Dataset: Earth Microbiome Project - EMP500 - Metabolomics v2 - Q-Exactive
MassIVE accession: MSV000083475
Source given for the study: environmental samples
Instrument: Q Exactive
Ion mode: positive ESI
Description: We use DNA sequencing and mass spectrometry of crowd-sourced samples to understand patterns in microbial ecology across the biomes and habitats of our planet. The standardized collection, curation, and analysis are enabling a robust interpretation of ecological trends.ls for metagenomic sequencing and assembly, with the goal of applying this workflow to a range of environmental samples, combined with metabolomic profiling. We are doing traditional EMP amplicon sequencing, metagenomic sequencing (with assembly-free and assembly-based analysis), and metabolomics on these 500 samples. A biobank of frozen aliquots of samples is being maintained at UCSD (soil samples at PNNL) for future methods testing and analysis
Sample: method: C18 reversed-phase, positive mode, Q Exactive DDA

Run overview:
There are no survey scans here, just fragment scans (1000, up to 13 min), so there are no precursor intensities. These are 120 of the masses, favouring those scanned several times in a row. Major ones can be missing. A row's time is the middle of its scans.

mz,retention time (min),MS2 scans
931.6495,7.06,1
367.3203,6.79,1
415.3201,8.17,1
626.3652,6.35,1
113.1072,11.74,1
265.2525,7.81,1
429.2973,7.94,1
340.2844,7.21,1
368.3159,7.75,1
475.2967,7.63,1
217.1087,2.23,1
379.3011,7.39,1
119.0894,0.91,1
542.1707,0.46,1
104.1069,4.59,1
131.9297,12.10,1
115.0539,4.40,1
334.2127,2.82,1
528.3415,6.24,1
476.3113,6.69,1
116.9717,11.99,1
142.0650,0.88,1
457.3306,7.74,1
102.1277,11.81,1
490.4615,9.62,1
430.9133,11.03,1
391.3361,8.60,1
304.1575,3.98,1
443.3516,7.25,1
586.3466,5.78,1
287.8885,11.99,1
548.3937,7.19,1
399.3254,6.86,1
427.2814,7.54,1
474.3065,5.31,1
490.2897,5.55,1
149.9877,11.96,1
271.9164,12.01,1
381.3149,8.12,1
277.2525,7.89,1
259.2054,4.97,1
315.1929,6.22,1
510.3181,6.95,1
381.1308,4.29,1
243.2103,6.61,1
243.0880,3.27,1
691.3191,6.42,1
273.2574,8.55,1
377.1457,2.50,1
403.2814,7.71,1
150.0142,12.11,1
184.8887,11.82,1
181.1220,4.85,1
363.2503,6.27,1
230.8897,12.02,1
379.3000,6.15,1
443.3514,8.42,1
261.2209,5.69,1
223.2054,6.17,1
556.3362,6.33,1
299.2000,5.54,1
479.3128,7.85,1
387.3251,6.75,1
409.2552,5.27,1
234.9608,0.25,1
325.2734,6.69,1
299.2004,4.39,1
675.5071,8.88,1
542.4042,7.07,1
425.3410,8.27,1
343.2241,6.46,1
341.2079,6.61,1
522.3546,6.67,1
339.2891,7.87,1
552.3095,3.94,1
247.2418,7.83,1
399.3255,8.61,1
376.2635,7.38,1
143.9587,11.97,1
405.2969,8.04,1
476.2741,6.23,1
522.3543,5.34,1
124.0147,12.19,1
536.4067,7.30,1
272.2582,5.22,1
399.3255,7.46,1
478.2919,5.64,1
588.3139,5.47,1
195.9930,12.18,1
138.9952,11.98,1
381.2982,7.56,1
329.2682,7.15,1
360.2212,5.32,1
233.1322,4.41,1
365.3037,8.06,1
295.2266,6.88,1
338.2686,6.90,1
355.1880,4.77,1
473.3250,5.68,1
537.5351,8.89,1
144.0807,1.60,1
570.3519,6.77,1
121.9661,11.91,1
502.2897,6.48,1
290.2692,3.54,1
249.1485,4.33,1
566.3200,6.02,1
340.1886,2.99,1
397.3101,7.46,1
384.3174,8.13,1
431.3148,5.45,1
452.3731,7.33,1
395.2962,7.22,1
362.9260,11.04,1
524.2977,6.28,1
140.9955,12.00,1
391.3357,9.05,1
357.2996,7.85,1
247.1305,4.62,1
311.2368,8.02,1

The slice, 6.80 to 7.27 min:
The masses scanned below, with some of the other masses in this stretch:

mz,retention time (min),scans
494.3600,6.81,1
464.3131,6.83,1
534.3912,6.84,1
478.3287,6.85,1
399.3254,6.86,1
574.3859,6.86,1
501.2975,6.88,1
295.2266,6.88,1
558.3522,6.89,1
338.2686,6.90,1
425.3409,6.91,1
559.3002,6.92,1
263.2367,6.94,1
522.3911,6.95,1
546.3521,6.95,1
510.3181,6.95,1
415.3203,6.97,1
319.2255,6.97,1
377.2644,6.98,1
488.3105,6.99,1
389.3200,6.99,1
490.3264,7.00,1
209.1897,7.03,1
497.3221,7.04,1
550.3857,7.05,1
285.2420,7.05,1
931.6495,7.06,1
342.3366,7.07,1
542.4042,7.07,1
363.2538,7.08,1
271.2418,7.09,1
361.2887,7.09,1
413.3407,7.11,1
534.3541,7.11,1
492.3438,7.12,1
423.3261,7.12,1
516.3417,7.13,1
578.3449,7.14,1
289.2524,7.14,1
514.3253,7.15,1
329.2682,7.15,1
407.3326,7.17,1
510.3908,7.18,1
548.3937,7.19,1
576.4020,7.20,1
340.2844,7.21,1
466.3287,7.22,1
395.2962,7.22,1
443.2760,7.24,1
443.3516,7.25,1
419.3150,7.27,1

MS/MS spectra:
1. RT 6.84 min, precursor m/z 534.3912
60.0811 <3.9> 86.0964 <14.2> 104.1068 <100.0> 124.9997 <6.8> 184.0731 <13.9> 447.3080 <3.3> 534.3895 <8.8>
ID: Assigned ions: 104.1068 C5H14NO+, 86.0964 C5H12N+. Composition C28H57NO6P+; not identified further.

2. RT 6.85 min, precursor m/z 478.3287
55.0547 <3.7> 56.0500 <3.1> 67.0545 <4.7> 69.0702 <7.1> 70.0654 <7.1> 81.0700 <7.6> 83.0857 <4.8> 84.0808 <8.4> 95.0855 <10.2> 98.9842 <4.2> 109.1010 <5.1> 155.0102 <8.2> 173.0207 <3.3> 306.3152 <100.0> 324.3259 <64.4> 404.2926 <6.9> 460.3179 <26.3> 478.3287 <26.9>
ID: Peaks explained: 324.3259 C21H42NO+, 306.3152 C21H40N+. [M+H]+ of LPE O-19:2, C24H48NO6P.

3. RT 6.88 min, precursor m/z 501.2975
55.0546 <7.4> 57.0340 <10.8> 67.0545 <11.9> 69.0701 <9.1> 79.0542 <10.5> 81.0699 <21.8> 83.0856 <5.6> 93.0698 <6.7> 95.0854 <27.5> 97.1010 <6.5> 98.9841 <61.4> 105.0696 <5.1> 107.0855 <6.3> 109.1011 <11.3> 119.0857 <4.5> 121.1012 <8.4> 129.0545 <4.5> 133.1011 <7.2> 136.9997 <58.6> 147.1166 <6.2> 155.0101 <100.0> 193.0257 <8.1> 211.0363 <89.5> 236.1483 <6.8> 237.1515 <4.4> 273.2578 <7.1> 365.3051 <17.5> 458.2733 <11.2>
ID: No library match. Candidate ion formulas, none certain: C26H46O7P+, score 0.32. Small ions: 109.1011 C8H13+, 95.0854 C7H11+, 81.0699 C6H9+, 79.0542 C6H7+, 67.0545 C5H7+.

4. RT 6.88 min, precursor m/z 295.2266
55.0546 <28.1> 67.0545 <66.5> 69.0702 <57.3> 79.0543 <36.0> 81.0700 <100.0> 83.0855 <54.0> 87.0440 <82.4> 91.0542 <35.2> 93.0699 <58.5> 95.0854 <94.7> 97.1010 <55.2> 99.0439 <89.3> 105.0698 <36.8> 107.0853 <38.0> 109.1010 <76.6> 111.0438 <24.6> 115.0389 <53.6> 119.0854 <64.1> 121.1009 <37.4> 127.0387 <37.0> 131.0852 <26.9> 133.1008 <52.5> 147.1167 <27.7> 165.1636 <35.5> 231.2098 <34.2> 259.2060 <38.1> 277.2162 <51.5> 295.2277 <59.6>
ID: Peaks explained: 99.0439 C5H7O2+, 95.0854 C7H11+, 81.0700 C6H9+. Level 3: related to FA 18:2, with +O -H2 (+13.9793 Da). Ion C18H31O3+, neutral C18H30O3. Treat the relationship as a lead only.

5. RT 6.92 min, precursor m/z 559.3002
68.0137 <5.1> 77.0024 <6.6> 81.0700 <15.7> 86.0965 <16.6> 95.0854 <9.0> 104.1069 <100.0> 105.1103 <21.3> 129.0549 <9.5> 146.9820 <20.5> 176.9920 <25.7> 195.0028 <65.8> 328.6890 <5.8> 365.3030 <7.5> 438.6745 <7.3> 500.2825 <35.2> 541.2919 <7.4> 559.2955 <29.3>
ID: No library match. Formula: undetermined. Small ions: 129.0549 C6H9O3+, 104.1069 C5H14NO+, 95.0854 C7H11+, 86.0965 C5H12N+, 81.0700 C6H9+.

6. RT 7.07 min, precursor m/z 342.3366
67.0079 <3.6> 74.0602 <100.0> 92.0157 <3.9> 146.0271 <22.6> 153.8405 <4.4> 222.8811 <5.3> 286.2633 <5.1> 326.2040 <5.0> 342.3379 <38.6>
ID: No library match. Candidate ion formulas, none certain: C21H44NO2+, score 0.53. Top candidate: [M+H]+ of C21H43NO2. Small ions: 74.0602 C3H8NO+.

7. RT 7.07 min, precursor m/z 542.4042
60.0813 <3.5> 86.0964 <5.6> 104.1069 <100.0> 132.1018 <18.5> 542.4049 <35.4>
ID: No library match. Candidate ion formulas, none certain: C30H56NO7+, score 0.74. If C30H56NO7+: fragment formulas: 132.1018 C6H14NO2+, 104.1069 C5H14NO+, 86.0964 C5H12N+.

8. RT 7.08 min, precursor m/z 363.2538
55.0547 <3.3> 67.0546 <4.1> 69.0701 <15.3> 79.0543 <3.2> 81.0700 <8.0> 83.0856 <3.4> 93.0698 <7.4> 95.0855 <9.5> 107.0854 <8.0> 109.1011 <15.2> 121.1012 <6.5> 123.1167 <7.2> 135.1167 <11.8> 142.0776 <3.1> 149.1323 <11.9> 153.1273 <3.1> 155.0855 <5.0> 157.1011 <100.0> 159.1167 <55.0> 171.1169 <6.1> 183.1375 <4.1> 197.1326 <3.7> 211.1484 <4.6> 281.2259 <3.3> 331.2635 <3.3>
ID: Ion formula probably C22H35O4+. A better scan would help confirm this.

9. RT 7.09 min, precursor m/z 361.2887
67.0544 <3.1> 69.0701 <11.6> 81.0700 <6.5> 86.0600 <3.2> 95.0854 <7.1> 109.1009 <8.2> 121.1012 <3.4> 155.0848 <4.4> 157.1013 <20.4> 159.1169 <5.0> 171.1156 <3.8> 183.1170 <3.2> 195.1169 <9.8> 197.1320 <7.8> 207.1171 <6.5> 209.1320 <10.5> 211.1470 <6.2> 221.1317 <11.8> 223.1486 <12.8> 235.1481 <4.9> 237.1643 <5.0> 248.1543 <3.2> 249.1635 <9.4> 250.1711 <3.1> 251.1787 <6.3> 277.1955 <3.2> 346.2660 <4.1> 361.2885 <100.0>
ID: Composition C27H37+; not identified further.

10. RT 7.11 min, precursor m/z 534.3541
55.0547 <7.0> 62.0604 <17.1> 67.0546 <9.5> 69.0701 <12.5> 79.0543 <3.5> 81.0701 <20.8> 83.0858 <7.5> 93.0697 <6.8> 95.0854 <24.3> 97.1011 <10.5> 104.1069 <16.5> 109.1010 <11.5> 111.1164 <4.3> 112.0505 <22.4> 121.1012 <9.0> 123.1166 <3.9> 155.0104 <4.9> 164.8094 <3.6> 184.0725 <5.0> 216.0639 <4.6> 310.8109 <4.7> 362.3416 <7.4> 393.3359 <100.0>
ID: Assigned product ions: 393.3359 C25H45O3+, 95.0854 C7H11+, 81.0701 C6H9+. lysophosphatidylethanolamine; LPE 22:2; C27H52NO7P; [M+H]+.

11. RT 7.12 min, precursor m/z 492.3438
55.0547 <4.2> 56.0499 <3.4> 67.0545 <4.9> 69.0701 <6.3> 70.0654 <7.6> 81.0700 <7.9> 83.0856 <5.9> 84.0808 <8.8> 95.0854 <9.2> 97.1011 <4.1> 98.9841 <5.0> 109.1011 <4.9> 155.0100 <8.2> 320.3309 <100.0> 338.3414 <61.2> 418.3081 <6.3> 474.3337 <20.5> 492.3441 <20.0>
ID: Peaks explained: 474.3337 C25H49NO5P+, 338.3414 C22H44NO+, 320.3309 C22H42N+, 95.0854 C7H11+. [M+H]+ of LPE O-20:2, C25H50NO6P.

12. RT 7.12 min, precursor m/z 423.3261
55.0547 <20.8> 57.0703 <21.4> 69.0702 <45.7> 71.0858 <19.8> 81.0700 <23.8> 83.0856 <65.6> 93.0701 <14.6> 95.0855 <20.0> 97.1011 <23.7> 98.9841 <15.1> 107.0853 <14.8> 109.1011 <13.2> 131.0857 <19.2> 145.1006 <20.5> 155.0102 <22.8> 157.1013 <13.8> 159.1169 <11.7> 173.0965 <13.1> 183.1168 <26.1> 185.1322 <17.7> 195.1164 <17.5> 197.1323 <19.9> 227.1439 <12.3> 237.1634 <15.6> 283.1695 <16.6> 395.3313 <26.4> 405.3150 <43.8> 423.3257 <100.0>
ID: Assigned ions: 405.3150 C29H41O+, 395.3313 C28H43O+, 183.1168 C14H15+, 83.0856 C6H11+, 81.0700 C6H9+, 69.0702 C5H9+. Ion C29H43O2+, likely [M+H-2H2O]+ of C29H46O4; structure open.

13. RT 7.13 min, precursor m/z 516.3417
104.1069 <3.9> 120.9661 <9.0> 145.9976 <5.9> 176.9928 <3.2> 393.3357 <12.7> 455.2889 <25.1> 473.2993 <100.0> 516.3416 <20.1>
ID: Assigned ions: 473.2993 C23H47NaO6P+, 455.2889 C23H45NaO5P+, 145.9976 C2H6NNaO3P+. Probably LPE O-20:1, C25H52NO6P, as [M+Na]+.

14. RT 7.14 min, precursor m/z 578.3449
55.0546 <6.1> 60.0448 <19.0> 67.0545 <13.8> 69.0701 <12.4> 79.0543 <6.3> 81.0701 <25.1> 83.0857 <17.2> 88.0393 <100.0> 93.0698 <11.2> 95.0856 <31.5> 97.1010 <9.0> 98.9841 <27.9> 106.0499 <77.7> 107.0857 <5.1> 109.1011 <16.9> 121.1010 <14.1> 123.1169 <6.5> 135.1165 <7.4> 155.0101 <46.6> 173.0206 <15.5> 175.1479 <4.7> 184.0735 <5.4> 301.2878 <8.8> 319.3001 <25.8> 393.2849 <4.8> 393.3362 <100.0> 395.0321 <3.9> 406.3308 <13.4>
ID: Assigned product ions: 393.3362 C25H45O3+, 155.0101 C3H8O5P+, 106.0499 C3H8NO3+, 98.9841 H4O4P+, 95.0856 C7H11+, 88.0393 C3H6NO2+. A weak lead: LPS 22:2, C28H52NO9P, [M+H]+.

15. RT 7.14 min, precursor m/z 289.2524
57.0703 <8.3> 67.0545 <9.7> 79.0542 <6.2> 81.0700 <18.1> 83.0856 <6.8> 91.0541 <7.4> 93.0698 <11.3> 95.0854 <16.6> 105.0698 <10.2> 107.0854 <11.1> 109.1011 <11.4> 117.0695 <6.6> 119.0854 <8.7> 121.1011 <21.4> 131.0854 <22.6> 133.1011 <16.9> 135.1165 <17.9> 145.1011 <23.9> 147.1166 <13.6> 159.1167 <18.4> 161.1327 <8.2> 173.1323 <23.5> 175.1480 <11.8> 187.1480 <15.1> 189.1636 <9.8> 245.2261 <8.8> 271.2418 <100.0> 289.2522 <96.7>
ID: C20H34O2, seen as [M+H-H2O]+: FA 20:3. Belongs to fatty acid.

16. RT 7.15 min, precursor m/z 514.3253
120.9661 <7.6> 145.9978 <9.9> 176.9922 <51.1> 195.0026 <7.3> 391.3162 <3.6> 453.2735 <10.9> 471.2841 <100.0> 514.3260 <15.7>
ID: Appears at about the same time as scan 11, and together they fit one molecule, C25H50NO6P, as [M+H]+ there and [M+Na]+ here. Fragment formulas: 471.2841 C23H45NaO6P+, 453.2735 C23H43NaO5P+, 195.0026 C3H9NaO6P+, 176.9922 C3H7NaO5P+, 145.9978 C2H6NNaO3P+. Probably LPE O-20:2, C25H50NO6P, as [M+Na]+.

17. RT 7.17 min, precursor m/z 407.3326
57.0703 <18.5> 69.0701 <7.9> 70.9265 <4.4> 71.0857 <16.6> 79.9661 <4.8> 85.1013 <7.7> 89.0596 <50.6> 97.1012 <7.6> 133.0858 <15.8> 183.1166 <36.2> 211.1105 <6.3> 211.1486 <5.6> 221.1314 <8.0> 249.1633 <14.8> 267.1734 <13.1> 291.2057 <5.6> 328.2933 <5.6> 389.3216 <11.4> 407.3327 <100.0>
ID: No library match. Formula: undetermined. Neutral losses: H2O to 389.3216. Small ions: 133.0858 C6H13O3+, 89.0596 C4H9O2+, 71.0857 C5H11+, 69.0701 C5H9+, 57.0703 C4H9+.

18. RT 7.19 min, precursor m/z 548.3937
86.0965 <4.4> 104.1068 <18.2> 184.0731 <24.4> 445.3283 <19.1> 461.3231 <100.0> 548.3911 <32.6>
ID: Ion formula probably C32H54NO6+. Another ion of the same compound would help confirm this.

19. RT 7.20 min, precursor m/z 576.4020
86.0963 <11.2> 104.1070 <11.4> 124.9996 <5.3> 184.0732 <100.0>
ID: Assigned ions: 184.0732 C5H15NO4P+, 124.9996 C2H6O4P+, 104.1070 C5H14NO+, 86.0963 C5H12N+. Level 3: LPC 22:2 | C30H58NO7P | [M+H]+.

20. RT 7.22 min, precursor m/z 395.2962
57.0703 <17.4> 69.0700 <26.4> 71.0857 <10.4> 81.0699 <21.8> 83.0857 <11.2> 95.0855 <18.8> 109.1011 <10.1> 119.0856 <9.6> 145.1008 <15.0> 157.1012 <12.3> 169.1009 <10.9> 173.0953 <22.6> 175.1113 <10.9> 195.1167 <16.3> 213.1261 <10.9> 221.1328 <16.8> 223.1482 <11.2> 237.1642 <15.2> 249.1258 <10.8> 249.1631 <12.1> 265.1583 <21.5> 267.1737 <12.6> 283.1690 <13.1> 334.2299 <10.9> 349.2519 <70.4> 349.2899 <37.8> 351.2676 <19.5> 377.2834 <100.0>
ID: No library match. Formula: undetermined. Neutral losses: CH2O2 to 349.2899. Small ions: 157.1012 C12H13+, 145.1008 C11H13+, 95.0855 C7H11+, 81.0699 C6H9+, 69.0700 C5H9+.

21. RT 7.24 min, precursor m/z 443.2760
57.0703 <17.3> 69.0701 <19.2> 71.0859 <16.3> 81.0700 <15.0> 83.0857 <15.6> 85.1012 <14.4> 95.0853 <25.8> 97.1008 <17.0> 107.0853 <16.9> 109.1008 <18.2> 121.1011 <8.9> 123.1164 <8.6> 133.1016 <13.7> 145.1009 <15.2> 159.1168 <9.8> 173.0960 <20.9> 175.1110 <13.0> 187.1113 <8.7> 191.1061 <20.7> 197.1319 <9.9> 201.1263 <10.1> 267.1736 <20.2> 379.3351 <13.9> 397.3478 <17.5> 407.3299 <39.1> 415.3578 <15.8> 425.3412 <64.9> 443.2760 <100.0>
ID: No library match. Formula: undetermined. Small ions: 109.1008 C8H13+, 107.0853 C8H11+, 97.1008 C7H13+, 95.0853 C7H11+, 69.0701 C5H9+.

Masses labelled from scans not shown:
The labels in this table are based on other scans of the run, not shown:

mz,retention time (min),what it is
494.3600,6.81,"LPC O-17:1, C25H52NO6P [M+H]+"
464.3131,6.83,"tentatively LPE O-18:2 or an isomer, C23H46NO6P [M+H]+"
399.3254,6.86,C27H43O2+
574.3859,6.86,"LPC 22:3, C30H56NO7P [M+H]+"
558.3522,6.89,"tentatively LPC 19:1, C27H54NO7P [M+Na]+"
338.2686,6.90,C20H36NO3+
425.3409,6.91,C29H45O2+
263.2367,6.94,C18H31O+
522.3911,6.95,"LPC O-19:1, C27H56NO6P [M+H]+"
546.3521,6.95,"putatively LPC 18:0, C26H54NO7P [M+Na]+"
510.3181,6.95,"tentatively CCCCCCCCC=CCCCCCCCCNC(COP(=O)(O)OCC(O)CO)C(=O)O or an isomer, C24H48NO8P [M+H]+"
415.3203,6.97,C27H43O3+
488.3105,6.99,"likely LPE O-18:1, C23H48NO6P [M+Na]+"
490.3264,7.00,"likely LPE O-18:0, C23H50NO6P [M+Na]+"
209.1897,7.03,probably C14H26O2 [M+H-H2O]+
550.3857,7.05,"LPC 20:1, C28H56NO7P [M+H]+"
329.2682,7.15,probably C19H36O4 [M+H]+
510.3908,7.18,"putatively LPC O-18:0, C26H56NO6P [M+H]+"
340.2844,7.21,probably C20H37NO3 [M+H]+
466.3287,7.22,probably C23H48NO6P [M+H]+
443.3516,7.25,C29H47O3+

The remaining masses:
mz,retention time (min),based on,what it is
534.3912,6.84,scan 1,C28H57NO6P+
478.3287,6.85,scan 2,"LPE O-19:2, C24H48NO6P [M+H]+"
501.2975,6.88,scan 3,no label
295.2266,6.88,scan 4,C18H31O3+
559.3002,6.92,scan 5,no label
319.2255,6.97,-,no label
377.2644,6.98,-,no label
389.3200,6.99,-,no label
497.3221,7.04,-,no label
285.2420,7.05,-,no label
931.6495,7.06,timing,probably [2M+H]+ of the molecule that gives 488.3105 (likely LPE O-18:1)
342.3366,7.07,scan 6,no label
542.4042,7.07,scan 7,no label
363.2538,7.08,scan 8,tentatively C22H35O4+
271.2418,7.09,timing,probably [M+H-2H2O]+ of the molecule that gives 289.2524 (putatively FA 20:3)
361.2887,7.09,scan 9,C27H37+
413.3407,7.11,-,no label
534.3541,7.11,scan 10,"LPE 22:2, C27H52NO7P [M+H]+"
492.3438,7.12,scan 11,"LPE O-20:2, C25H50NO6P [M+H]+"
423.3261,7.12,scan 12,probably C29H46O4 [M+H-2H2O]+
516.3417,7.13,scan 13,"likely LPE O-20:1, C25H52NO6P [M+Na]+"
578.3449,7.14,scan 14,"tentatively LPS 22:2, C28H52NO9P [M+H]+"
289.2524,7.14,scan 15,"putatively FA 20:3, C20H34O2 [M+H-H2O]+"
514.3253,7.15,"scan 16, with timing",probably [M+Na]+ of the molecule that gives 492.3438 (LPE O-20:2)
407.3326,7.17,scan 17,no label
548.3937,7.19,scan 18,tentatively C32H54NO6+
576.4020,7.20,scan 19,"LPC 22:2, C30H58NO7P [M+H]+"
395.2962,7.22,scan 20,no label
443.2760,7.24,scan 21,no label
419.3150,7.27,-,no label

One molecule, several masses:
- At 6.99 min, 2 masses probably come from one molecule, likely LPE O-18:1 (C23H48NO6P): 488.3105 [M+Na]+ and 931.6495 [2M+H]+.
- At 7.12 min, 2 masses probably come from one molecule, LPE O-20:2 (C25H50NO6P): 492.3438 [M+H]+ and 514.3253 [M+Na]+.
- At 7.14 min, 2 masses probably come from one molecule, putatively FA 20:3 (C20H34O2): 289.2524 [M+H-H2O]+ and 271.2418 [M+H-2H2O]+.